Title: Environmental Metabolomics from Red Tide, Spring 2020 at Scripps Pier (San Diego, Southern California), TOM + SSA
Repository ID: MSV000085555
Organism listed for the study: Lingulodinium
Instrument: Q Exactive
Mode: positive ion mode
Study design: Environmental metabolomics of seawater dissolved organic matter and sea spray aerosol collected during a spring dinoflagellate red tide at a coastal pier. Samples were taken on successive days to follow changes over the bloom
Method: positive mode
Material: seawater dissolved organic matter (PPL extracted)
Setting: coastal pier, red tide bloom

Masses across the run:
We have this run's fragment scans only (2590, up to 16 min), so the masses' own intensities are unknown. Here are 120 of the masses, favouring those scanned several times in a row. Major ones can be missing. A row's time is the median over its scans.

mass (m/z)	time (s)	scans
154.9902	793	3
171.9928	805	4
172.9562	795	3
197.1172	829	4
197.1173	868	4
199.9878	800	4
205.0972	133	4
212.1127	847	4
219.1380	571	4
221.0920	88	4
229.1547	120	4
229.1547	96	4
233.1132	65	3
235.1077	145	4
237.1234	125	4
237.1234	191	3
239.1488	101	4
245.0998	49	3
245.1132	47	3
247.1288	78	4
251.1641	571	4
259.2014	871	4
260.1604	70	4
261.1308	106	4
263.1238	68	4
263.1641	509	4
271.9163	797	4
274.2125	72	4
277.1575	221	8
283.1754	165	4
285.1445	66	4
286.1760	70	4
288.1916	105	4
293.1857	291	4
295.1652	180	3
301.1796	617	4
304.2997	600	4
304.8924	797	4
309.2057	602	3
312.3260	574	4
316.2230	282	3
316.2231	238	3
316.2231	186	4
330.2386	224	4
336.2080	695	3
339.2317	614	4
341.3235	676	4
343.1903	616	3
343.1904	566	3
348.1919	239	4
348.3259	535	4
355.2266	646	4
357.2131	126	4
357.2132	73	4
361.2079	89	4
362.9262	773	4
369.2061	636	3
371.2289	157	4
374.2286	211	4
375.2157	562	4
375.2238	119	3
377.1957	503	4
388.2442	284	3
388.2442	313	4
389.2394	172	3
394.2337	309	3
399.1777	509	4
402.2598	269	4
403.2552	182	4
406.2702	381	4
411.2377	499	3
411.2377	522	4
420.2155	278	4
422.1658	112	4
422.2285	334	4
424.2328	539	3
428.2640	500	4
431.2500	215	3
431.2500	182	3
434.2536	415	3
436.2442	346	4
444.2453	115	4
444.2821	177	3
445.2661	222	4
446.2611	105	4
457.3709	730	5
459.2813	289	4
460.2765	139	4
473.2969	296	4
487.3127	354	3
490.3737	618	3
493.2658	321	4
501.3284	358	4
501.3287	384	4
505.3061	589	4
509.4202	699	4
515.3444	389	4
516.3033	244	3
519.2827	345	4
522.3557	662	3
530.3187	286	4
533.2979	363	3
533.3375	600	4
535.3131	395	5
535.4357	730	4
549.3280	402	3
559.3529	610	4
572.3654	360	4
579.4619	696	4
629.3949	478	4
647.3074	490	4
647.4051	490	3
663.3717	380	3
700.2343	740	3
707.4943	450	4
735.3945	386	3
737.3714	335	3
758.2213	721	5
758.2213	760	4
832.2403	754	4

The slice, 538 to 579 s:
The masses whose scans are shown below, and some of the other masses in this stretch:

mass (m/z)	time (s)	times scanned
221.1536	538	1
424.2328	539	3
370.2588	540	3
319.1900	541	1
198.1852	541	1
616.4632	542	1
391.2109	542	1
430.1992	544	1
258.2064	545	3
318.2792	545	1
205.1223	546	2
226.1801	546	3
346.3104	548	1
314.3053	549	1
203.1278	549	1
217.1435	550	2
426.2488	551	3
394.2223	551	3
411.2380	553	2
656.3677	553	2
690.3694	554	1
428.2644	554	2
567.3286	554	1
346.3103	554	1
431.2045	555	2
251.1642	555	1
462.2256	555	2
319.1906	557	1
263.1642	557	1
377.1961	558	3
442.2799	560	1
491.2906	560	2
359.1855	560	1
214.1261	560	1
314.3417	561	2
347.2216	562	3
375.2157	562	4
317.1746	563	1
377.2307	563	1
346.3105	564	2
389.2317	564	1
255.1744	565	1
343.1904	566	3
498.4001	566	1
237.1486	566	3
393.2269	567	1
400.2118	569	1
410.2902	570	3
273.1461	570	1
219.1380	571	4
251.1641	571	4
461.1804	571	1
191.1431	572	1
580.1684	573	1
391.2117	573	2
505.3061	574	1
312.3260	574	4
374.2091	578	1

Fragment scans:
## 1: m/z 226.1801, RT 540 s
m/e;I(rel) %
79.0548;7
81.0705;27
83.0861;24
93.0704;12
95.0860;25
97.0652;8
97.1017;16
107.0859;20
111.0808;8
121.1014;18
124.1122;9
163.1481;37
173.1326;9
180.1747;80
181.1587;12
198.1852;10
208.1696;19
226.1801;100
Composition C13H24NO2+; not identified further. Confidence 1.00.
Assigned peaks: 226.1801 precursor | 208.1696 C13H22NO+ | 198.1852 C12H24NO+ | 181.1587 C12H21O+ | 180.1747 C12H22N+ | 173.1326 C13H17+ | 163.1481 C12H19+ | 124.1122 C8H14N+ | 121.1014 C9H13+ | 111.0808 C7H11O+ | 107.0859 C8H11+ | 97.1017 C7H13+ | 97.0652 C6H9O+ | 95.0860 C7H11+ | 93.0704 C7H9+ | 83.0861 C6H11+ | 81.0705 C6H9+ | 79.0548 C6H7+
Structure candidates, most likely first: 13-amino-13-oxotridecanoic acid, NC(=O)CCCCCCCCCCCC(=O)O as [M+H-H2O]+ (in silico) (9%) | azacyclotetradecane-2,14-dione, O=C1CCCCCCCCCCCC(=O)N1 as [M+H]+ (3%) | 12-(methylamino)-12-oxododecanoic acid, CNC(=O)CCCCCCCCCCC(=O)O as [M+H-H2O]+ (3%) | other (85%)

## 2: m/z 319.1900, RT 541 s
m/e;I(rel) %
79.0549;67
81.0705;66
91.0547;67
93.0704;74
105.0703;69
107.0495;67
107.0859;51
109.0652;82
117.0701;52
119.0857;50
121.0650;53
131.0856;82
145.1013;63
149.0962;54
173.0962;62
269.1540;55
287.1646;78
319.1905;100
Composition C19H27O4+; not identified further. Confidence 1.00.
Assigned peaks: 319.1905 precursor | 287.1646 C18H23O3+ | 269.1540 C18H21O2+ | 173.0962 C12H13O+ | 149.0962 C10H13O+ | 145.1013 C11H13+ | 131.0856 C10H11+ | 121.0650 C8H9O+ | 119.0857 C9H11+ | 117.0701 C9H9+ | 109.0652 C7H9O+ | 107.0859 C8H11+ | 107.0495 C7H7O+ | 105.0703 C8H9+ | 93.0704 C7H9+ | 91.0547 C7H7+ | 81.0705 C6H9+ | 79.0549 C6H7+

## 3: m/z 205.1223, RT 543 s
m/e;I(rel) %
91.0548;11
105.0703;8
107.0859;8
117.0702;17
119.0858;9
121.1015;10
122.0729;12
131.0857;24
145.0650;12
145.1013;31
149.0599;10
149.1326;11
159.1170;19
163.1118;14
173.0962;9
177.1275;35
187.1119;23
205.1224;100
Composition C13H17O2+; not identified further. Confidence 1.00.
Assigned peaks: 205.1224 precursor | 187.1119 C13H15O+ | 177.1275 C12H17O+ | 173.0962 C12H13O+ | 163.1118 C11H15O+ | 159.1170 C12H15+ | 149.1326 C11H17+ | 149.0599 C9H9O2+ | 145.1013 C11H13+ | 145.0650 C10H9O+ | 131.0857 C10H11+ | 122.0729 C8H10O+• | 121.1015 C9H13+ | 119.0858 C9H11+ | 117.0702 C9H9+ | 107.0859 C8H11+ | 105.0703 C8H9+ | 91.0548 C7H7+

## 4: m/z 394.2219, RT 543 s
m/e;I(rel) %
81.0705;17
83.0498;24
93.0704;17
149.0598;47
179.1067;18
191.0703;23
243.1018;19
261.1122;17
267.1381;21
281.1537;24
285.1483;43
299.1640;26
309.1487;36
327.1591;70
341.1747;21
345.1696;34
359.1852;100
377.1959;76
Ion C21H32NO6+, likely [M+NH4]+ of C21H28O6; structure open. Confidence 0.99.
Assigned peaks: 377.1959 C21H29O6+ | 359.1852 C21H27O5+ | 345.1696 C20H25O5+ | 341.1747 C21H25O4+ | 327.1591 C20H23O4+ | 309.1487 C20H21O3+ | 299.1640 C19H23O3+ | 285.1483 C18H21O3+ | 281.1537 C19H21O2+ | 267.1381 C18H19O2+ | 261.1122 C15H17O4+ | 191.0703 C11H11O3+ | 179.1067 C11H15O2+ | 149.0598 C9H9O2+ | 93.0704 C7H9+ | 83.0498 C5H7O+ | 81.0705 C6H9+

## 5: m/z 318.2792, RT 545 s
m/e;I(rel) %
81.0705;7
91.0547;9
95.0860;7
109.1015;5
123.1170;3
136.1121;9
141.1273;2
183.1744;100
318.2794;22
Composition C21H36NO+; not identified further. Confidence 0.99.
Assigned peaks: 318.2794 precursor | 183.1744 C12H23O+ | 136.1121 C9H14N+ | 109.1015 C8H13+ | 95.0860 C7H11+ | 91.0547 C7H7+ | 81.0705 C6H9+

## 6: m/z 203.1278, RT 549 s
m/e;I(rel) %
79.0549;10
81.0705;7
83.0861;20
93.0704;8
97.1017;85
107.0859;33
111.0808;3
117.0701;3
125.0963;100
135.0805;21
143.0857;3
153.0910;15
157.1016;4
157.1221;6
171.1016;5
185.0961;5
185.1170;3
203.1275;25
Composition C10H19O4+; not identified further. May be an in-source fragment. Confidence 1.00.
Assigned peaks: 203.1275 precursor | 171.1016 C9H15O3+ | 157.1221 C9H17O2+ | 153.0910 C9H13O2+ | 135.0805 C9H11O+ | 125.0963 C8H13O+ | 107.0859 C8H11+ | 97.1017 C7H13+ | 93.0704 C7H9+ | 83.0861 C6H11+ | 81.0705 C6H9+ | 79.0549 C6H7+

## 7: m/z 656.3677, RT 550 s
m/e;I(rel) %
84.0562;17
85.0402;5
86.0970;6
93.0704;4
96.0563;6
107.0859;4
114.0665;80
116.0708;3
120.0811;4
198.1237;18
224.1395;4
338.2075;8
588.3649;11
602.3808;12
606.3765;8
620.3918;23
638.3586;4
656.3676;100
Losses from the precursor: HCl to 620.3918. Small ions: 114.0665 C4H8N3O+, 107.0859 C8H11+.

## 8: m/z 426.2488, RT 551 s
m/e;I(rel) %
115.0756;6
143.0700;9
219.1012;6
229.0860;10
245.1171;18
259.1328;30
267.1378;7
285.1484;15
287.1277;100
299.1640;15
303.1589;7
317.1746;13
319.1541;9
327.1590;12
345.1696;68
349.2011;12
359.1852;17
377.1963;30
Ion C22H36NO7+, likely [M+NH4]+ of C22H32O7; structure open. Confidence 0.96.
Assigned peaks: 377.1963 C21H29O6+ | 359.1852 C21H27O5+ | 349.2011 C20H29O5+ | 345.1696 C20H25O5+ | 327.1590 C20H23O4+ | 317.1746 C19H25O4+ | 299.1640 C19H23O3+ | 229.0860 C14H13O3+ | 219.1012 C13H15O3+ | 143.0700 C7H11O3+ | 115.0756 C6H11O2+

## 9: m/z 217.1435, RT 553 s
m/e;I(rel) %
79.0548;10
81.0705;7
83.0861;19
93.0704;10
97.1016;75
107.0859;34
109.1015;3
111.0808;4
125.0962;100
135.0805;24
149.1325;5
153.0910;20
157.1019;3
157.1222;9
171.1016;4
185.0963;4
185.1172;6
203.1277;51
Likely Dimethyl azelate, COC(=O)CCCCCCCC(=O)OC (C11H20O4, [M+H]+). Confidence 0.71.
Assigned peaks: 203.1277 C10H19O4+ | 185.1172 C10H17O3+ | 171.1016 C9H15O3+ | 157.1222 C9H17O2+ (*CCCCCCCC(=O)OC) | 153.0910 C9H13O2+ | 135.0805 C9H11O+ | 125.0962 C8H13O+ | 107.0859 C8H11+ | 97.1016 C7H13+ | 93.0704 C7H9+ | 83.0861 C6H11+ | 81.0705 C6H9+ | 79.0548 C6H7+
Structure candidates for C11H20O4 [M+H]+, most likely first: Dimethyl azelate, COC(=O)CCCCCCCC(=O)OC (71%) | 10-Methoxy-10-oxodecanoic acid, COC(=O)CCCCCCCCC(=O)O (4%) | other (25%)

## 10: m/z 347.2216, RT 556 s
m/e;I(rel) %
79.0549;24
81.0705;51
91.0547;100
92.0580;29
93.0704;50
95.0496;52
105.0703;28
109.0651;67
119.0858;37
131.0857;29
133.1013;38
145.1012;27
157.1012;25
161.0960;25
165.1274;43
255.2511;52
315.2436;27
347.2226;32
Ion C21H31O4+, likely [M+H]+ of C21H30O4; structure open. Confidence 0.85.
Assigned peaks: 347.2226 precursor | 165.1274 C11H17O+ | 161.0960 C11H13O+ | 157.1012 C12H13+ | 145.1012 C11H13+ | 133.1013 C10H13+ | 131.0857 C10H11+ | 119.0858 C9H11+ | 109.0651 C7H9O+ | 105.0703 C8H9+ | 95.0496 C6H7O+ | 93.0704 C7H9+ | 91.0547 C7H7+ | 81.0705 C6H9+ | 79.0549 C6H7+

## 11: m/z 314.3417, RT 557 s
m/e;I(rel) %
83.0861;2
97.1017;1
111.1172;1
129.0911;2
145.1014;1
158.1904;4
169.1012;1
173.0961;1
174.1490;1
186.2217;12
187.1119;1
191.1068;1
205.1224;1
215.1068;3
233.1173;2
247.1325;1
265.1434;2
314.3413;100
Composition C20H44NO+; not identified further. Confidence 0.93.
Assigned peaks: 314.3413 precursor | 186.2217 C12H28N+ | 158.1904 C10H24N+ | 111.1172 C8H15+ | 97.1017 C7H13+ | 83.0861 C6H11+

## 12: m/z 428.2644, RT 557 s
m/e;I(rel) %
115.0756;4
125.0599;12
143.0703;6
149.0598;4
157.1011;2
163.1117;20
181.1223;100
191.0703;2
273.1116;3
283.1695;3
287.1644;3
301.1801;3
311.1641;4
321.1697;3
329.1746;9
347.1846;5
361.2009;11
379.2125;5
Ion C22H38NO7+, likely [M+NH4]+ of C22H34O7; structure open. Confidence 0.88.
Assigned peaks: 379.2125 C21H31O6+ | 361.2009 C21H29O5+ | 347.1846 C20H27O5+ | 329.1746 C20H25O4+ | 311.1641 C20H23O3+ | 181.1223 C11H17O2+ | 163.1117 C11H15O+ | 143.0703 C7H11O3+ | 125.0599 C7H9O2+ | 115.0756 C6H11O2+

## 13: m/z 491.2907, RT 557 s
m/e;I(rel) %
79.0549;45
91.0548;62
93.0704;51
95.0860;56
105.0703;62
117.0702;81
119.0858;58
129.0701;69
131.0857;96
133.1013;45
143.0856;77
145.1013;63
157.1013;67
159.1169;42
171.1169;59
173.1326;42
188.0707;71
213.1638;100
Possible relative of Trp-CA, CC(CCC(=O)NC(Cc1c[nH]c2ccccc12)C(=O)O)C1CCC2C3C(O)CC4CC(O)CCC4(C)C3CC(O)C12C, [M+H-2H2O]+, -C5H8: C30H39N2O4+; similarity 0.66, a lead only. Tentative formulas, best first: C30H39N2O4+, score 0.83; C22H43N4O6S+, score 0.08. Top candidate: [M+H]+ of C30H38N2O4. If C30H39N2O4+: peaks explained: 213.1638 C16H21+, 188.0707 C11H10NO2+, 173.1326 C13H17+, 171.1169 C13H15+, 159.1169 C12H15+, 157.1013 C12H13+, 145.1013 C11H13+, 143.0856 C11H11+, 133.1013 C10H13+, 131.0857 C10H11+, 129.0701 C10H9+, 119.0858 C9H11+, 117.0702 C9H9+, 105.0703 C8H9+, 95.0860 C7H11+, 93.0704 C7H9+, 91.0548 C7H7+, 79.0549 C6H7+.

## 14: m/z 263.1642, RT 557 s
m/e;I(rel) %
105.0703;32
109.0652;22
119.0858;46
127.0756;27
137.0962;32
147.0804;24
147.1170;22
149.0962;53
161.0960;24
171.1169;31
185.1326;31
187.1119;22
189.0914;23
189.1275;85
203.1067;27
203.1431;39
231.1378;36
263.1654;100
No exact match. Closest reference: Damsin, C=C1C(=O)OC2C1CCC(C)C1CCC(=O)C12C ([M+H]+ 249.1485), shifted by +14.0157 (+CH2). So [M+H]+ of C16H22O3. The formula is firmer than the structure.
Assigned peaks: 263.1654 precursor | 231.1378 C15H19O2+ | 203.1431 C14H19O+ | 203.1067 C13H15O2+ | 189.1275 C13H17O+ | 189.0914 C12H13O2+ | 187.1119 C13H15O+ | 185.1326 C14H17+ | 171.1169 C13H15+ | 161.0960 C11H13O+ | 149.0962 C10H13O+ | 147.1170 C11H15+ | 147.0804 C10H11O+ | 137.0962 C9H13O+ | 119.0858 C9H11+ | 109.0652 C7H9O+ | 105.0703 C8H9+

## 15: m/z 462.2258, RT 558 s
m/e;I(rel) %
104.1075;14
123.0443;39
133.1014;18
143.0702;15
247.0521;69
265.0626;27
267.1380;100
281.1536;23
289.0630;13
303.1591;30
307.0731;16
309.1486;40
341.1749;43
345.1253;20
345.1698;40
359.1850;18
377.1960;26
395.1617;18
Tentative formulas, best first: C21H37NO8P+, score 0.21. Small ions: 143.0702 C7H11O3+, 133.1014 C10H13+, 123.0443 C7H7O2+, 104.1075 C5H14NO+.

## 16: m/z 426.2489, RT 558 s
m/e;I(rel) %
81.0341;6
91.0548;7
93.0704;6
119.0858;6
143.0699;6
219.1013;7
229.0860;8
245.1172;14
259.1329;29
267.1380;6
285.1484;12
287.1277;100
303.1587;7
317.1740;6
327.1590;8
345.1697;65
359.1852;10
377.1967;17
Ion C22H36NO7+, likely [M+NH4]+ of C22H32O7; structure open. Much of the strong signal is not assigned to this ion.

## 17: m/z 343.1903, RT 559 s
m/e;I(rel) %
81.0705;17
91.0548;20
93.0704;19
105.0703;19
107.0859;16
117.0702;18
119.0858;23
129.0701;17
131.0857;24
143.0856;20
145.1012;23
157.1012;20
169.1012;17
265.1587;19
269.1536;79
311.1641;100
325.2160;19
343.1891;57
Composition C21H27O4+; not identified further. Confidence 1.00.
Assigned peaks: 343.1891 precursor | 311.1641 C20H23O3+ | 269.1536 C18H21O2+ | 265.1587 C19H21O+ | 169.1012 C13H13+ | 157.1012 C12H13+ | 145.1012 C11H13+ | 143.0856 C11H11+ | 131.0857 C10H11+ | 129.0701 C10H9+ | 119.0858 C9H11+ | 117.0702 C9H9+ | 107.0859 C8H11+ | 105.0703 C8H9+ | 93.0704 C7H9+ | 91.0548 C7H7+ | 81.0705 C6H9+

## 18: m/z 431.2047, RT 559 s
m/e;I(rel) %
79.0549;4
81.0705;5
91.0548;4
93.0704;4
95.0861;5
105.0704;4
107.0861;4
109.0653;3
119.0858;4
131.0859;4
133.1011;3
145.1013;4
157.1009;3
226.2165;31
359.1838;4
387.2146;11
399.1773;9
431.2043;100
Appears at about the same time as scan 8, and the two masses fit one molecule, C22H32O7, as [M+NH4]+ there and [M+Na]+ here. The ion is then C22H32NaO7+.
Assigned peaks: 431.2043 precursor | 399.1773 C21H28NaO6+ | 387.2146 C21H32NaO5+ | 359.1838 C19H28NaO5+ | 157.1009 C12H13+ | 145.1013 C11H13+ | 133.1011 C10H13+ | 131.0859 C10H11+ | 119.0858 C9H11+ | 109.0653 C7H9O+ | 107.0861 C8H11+ | 105.0704 C8H9+ | 95.0861 C7H11+ | 93.0704 C7H9+ | 91.0548 C7H7+ | 81.0705 C6H9+ | 79.0549 C6H7+

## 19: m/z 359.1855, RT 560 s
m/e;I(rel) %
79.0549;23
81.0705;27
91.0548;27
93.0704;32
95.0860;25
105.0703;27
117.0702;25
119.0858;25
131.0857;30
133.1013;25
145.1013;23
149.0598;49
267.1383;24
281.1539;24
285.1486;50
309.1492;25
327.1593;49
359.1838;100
Composition C21H27O5+; not identified further. Confidence 1.00.
Assigned peaks: 359.1838 precursor | 327.1593 C20H23O4+ | 309.1492 C20H21O3+ | 285.1486 C18H21O3+ | 281.1539 C19H21O2+ | 267.1383 C18H19O2+ | 149.0598 C9H9O2+ | 145.1013 C11H13+ | 133.1013 C10H13+ | 131.0857 C10H11+ | 119.0858 C9H11+ | 117.0702 C9H9+ | 105.0703 C8H9+ | 95.0860 C7H11+ | 93.0704 C7H9+ | 91.0548 C7H7+ | 81.0705 C6H9+ | 79.0549 C6H7+

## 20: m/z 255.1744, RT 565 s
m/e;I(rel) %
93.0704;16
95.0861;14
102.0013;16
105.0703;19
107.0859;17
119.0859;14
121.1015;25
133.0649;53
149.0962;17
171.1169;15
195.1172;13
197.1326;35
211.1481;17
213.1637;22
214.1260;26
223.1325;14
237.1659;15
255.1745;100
Composition C18H23O+; not identified further. Confidence 0.94.
Assigned peaks: 255.1745 precursor | 213.1637 C16H21+ | 211.1481 C16H19+ | 197.1326 C15H17+ | 195.1172 C15H15+ | 171.1169 C13H15+ | 149.0962 C10H13O+ | 133.0649 C9H9O+ | 121.1015 C9H13+ | 119.0859 C9H11+ | 107.0859 C8H11+ | 105.0703 C8H9+ | 95.0861 C7H11+ | 93.0704 C7H9+

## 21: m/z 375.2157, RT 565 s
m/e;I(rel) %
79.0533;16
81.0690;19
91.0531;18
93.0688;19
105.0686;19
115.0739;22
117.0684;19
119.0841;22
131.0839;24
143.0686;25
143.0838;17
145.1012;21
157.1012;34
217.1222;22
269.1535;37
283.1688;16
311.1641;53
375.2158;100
Composition C22H31O5+; not identified further. A better scan would help confirm this. Confidence 0.98.
Assigned peaks: 375.2158 precursor | 311.1641 C20H23O3+ | 283.1688 C19H23O2+ | 269.1535 C18H21O2+ | 217.1222 C14H17O2+ | 157.1012 C12H13+ | 145.1012 C11H13+ | 81.0690 C6H9+ | 79.0533 C6H7+

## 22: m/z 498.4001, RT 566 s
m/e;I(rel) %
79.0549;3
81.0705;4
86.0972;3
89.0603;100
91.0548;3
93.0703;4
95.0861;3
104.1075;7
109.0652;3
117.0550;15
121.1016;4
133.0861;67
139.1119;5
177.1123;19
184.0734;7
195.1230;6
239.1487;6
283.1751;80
Ion formula probably C25H56NO8+. Confidence 0.67.
Assigned peaks: 283.1751 C12H27O7+ | 239.1487 C10H23O6+ | 195.1230 C8H19O5+ | 177.1123 C8H17O4+ | 139.1119 C9H15O+ | 133.0861 C6H13O3+ | 117.0550 C5H9O3+ | 89.0603 C4H9O2+ | 81.0705 C6H9+
Structure candidates for C25H52O8 [M+NH4]+, most likely first: OCCCCCCCCCCCCCOCCOCCOCCOCCOCCOCCO (in silico) (9%) | CCCCCCCCCCCC(O)COCCOCCOCCOCCOCCOCCO (in silico) (3%) | other (88%)

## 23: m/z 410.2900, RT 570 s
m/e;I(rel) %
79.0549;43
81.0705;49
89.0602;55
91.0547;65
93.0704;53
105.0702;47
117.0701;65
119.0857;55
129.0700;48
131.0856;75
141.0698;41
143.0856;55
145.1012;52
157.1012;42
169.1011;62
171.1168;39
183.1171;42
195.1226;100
Ion C23H40NO5+, likely [M+NH4]+ of C23H36O5; structure open. Confidence 0.94.
Assigned peaks: 195.1226 C8H19O5+ | 183.1171 C14H15+ | 171.1168 C13H15+ | 169.1011 C13H13+ | 157.1012 C12H13+ | 145.1012 C11H13+ | 143.0856 C11H11+ | 141.0698 C11H9+ | 131.0856 C10H11+ | 129.0700 C10H9+ | 119.0857 C9H11+ | 117.0701 C9H9+ | 105.0702 C8H9+ | 93.0704 C7H9+ | 91.0547 C7H7+ | 81.0705 C6H9+ | 79.0549 C6H7+

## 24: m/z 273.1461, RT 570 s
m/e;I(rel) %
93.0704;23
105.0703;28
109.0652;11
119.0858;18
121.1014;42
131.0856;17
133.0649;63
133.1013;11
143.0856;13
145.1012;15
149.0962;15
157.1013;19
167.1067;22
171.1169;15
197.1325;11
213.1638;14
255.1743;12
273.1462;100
Ion C15H22NaO3+, likely [M+Na]+ of C15H22O3; structure open. Confidence 0.96.
Assigned peaks: 273.1462 precursor | 197.1325 C15H17+ | 171.1169 C13H15+ | 167.1067 C10H15O2+ | 157.1013 C12H13+ | 149.0962 C10H13O+ | 145.1012 C11H13+ | 143.0856 C11H11+ | 133.1013 C10H13+ | 133.0649 C9H9O+ | 131.0856 C10H11+ | 121.1014 C9H13+ | 119.0858 C9H11+ | 109.0652 C7H9O+ | 105.0703 C8H9+ | 93.0704 C7H9+

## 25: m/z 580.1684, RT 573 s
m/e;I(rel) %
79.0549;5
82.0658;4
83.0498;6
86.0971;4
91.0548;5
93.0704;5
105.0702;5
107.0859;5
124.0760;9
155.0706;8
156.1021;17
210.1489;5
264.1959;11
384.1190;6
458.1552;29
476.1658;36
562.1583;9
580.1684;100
Tentative formulas, best first: C21H37NNaO12P2+, score 0.32. Losses from the precursor: H2O to 562.1583. Small ions: 156.1021 C8H14NO2+, 155.0706 C8H11O3+, 124.0760 C7H10NO+, 107.0859 C8H11+, 105.0702 C8H9+, 93.0704 C7H9+.

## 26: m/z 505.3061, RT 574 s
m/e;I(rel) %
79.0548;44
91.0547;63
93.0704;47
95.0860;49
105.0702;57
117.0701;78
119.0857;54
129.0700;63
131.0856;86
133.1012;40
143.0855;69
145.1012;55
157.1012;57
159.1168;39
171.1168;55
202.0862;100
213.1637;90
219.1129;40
Ion C31H41N2O4+, likely [M+H]+ of C31H40N2O4; structure open. Confidence 0.70.
Assigned peaks: 219.1129 C12H15N2O2+ | 213.1637 C16H21+ | 202.0862 C12H12NO2+ | 171.1168 C13H15+ | 159.1168 C12H15+ | 157.1012 C12H13+ | 145.1012 C11H13+ | 143.0855 C11H11+ | 133.1012 C10H13+ | 131.0856 C10H11+ | 129.0700 C10H9+ | 119.0857 C9H11+ | 117.0701 C9H9+ | 105.0702 C8H9+ | 95.0860 C7H11+ | 93.0704 C7H9+ | 91.0547 C7H7+ | 79.0548 C6H7+

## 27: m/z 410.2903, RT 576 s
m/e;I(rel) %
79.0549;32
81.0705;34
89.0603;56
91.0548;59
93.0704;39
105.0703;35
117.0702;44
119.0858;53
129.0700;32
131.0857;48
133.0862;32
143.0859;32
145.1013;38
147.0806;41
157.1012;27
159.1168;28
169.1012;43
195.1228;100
Ion C23H40NO5+, likely [M+NH4]+ of C23H36O5; structure open. Confidence 0.89.
Assigned peaks: 195.1228 C8H19O5+ | 169.1012 C13H13+ | 159.1168 C12H15+ | 157.1012 C12H13+ | 147.0806 C10H11O+ | 145.1013 C11H13+ | 143.0859 C11H11+ | 131.0857 C10H11+ | 129.0700 C10H9+ | 119.0858 C9H11+ | 117.0702 C9H9+ | 105.0703 C8H9+ | 93.0704 C7H9+ | 91.0548 C7H7+ | 81.0705 C6H9+ | 79.0549 C6H7+

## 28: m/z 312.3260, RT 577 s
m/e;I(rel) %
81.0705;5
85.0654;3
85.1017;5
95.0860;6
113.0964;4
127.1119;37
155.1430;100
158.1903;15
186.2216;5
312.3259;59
Composition C20H42NO+; not identified further. Confidence 0.99.
Assigned peaks: 312.3259 precursor | 186.2216 C12H28N+ | 158.1903 C10H24N+ | 155.1430 C10H19O+ | 127.1119 C8H15O+ | 113.0964 C7H13O+ | 95.0860 C7H11+ | 85.1017 C6H13+ | 81.0705 C6H9+

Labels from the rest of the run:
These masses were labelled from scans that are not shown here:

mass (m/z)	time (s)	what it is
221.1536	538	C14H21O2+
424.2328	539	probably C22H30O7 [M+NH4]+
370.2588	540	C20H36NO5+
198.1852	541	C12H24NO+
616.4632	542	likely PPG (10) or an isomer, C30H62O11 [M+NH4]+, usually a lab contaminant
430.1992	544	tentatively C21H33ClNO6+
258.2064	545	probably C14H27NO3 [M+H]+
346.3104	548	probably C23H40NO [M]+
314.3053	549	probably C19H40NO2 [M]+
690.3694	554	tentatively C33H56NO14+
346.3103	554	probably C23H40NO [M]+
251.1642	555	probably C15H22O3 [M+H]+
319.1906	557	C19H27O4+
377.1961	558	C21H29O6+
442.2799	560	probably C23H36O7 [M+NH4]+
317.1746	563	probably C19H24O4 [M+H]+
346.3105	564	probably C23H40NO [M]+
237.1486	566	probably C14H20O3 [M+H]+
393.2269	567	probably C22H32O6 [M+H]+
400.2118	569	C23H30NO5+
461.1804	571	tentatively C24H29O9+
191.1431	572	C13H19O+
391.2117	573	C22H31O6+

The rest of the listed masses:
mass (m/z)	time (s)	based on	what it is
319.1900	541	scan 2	C19H27O4+
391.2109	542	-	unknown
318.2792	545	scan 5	C21H36NO+
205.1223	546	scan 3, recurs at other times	C13H17O2+ (perhaps background, or a peak's tail)
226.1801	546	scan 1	C13H24NO2+
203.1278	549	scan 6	C10H19O4+
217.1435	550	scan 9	likely Dimethyl azelate, C11H20O4 [M+H]+
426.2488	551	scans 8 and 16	probably C22H32O7 [M+NH4]+
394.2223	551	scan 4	probably C21H28O6 [M+NH4]+
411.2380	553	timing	probably [M+H]+ of the molecule that gives 428.2644 (C22H34O7)
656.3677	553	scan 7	unknown
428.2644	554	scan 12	probably C22H34O7 [M+NH4]+
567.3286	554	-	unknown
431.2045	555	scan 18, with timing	probably [M+Na]+ of the molecule that gives 426.2488 (C22H32O7)
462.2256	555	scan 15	unknown
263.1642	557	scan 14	probably C16H22O3 [M+H]+
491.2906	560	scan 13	unknown
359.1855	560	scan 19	C21H27O5+
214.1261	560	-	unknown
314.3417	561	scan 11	C20H44NO+
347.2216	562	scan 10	probably C21H30O4 [M+H]+
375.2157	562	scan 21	probably C22H31O5+
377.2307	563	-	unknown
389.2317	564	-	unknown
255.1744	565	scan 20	C18H23O+
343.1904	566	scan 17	C21H27O4+
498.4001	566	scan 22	tentatively C25H56NO8+
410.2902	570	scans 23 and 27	probably C23H36O5 [M+NH4]+
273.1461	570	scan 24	probably C15H22O3 [M+Na]+
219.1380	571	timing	probably [M+H-H2O]+ of the molecule that gives 237.1486 (C14H20O3)
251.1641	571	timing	probably [M+H]+ of the molecule that gives 273.1461 (C15H22O3)
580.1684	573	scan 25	unknown
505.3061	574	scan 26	probably C31H40N2O4 [M+H]+
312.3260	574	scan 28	C20H42NO+
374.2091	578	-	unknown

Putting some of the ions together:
- At 551 s, 2 masses probably come from one molecule, C22H32O7: 426.2488 [M+NH4]+ and 431.2045 [M+Na]+.
- At 554 s, 2 masses probably come from one molecule, C22H34O7: 428.2644 [M+NH4]+ and 411.2380 [M+H]+.
- At 566 s, 2 masses probably come from one molecule, C14H20O3: 237.1486 [M+H]+ and 219.1380 [M+H-H2O]+.
- At 570 s, 2 masses probably come from one molecule, C15H22O3: 273.1461 [M+Na]+ and 251.1641 [M+H]+.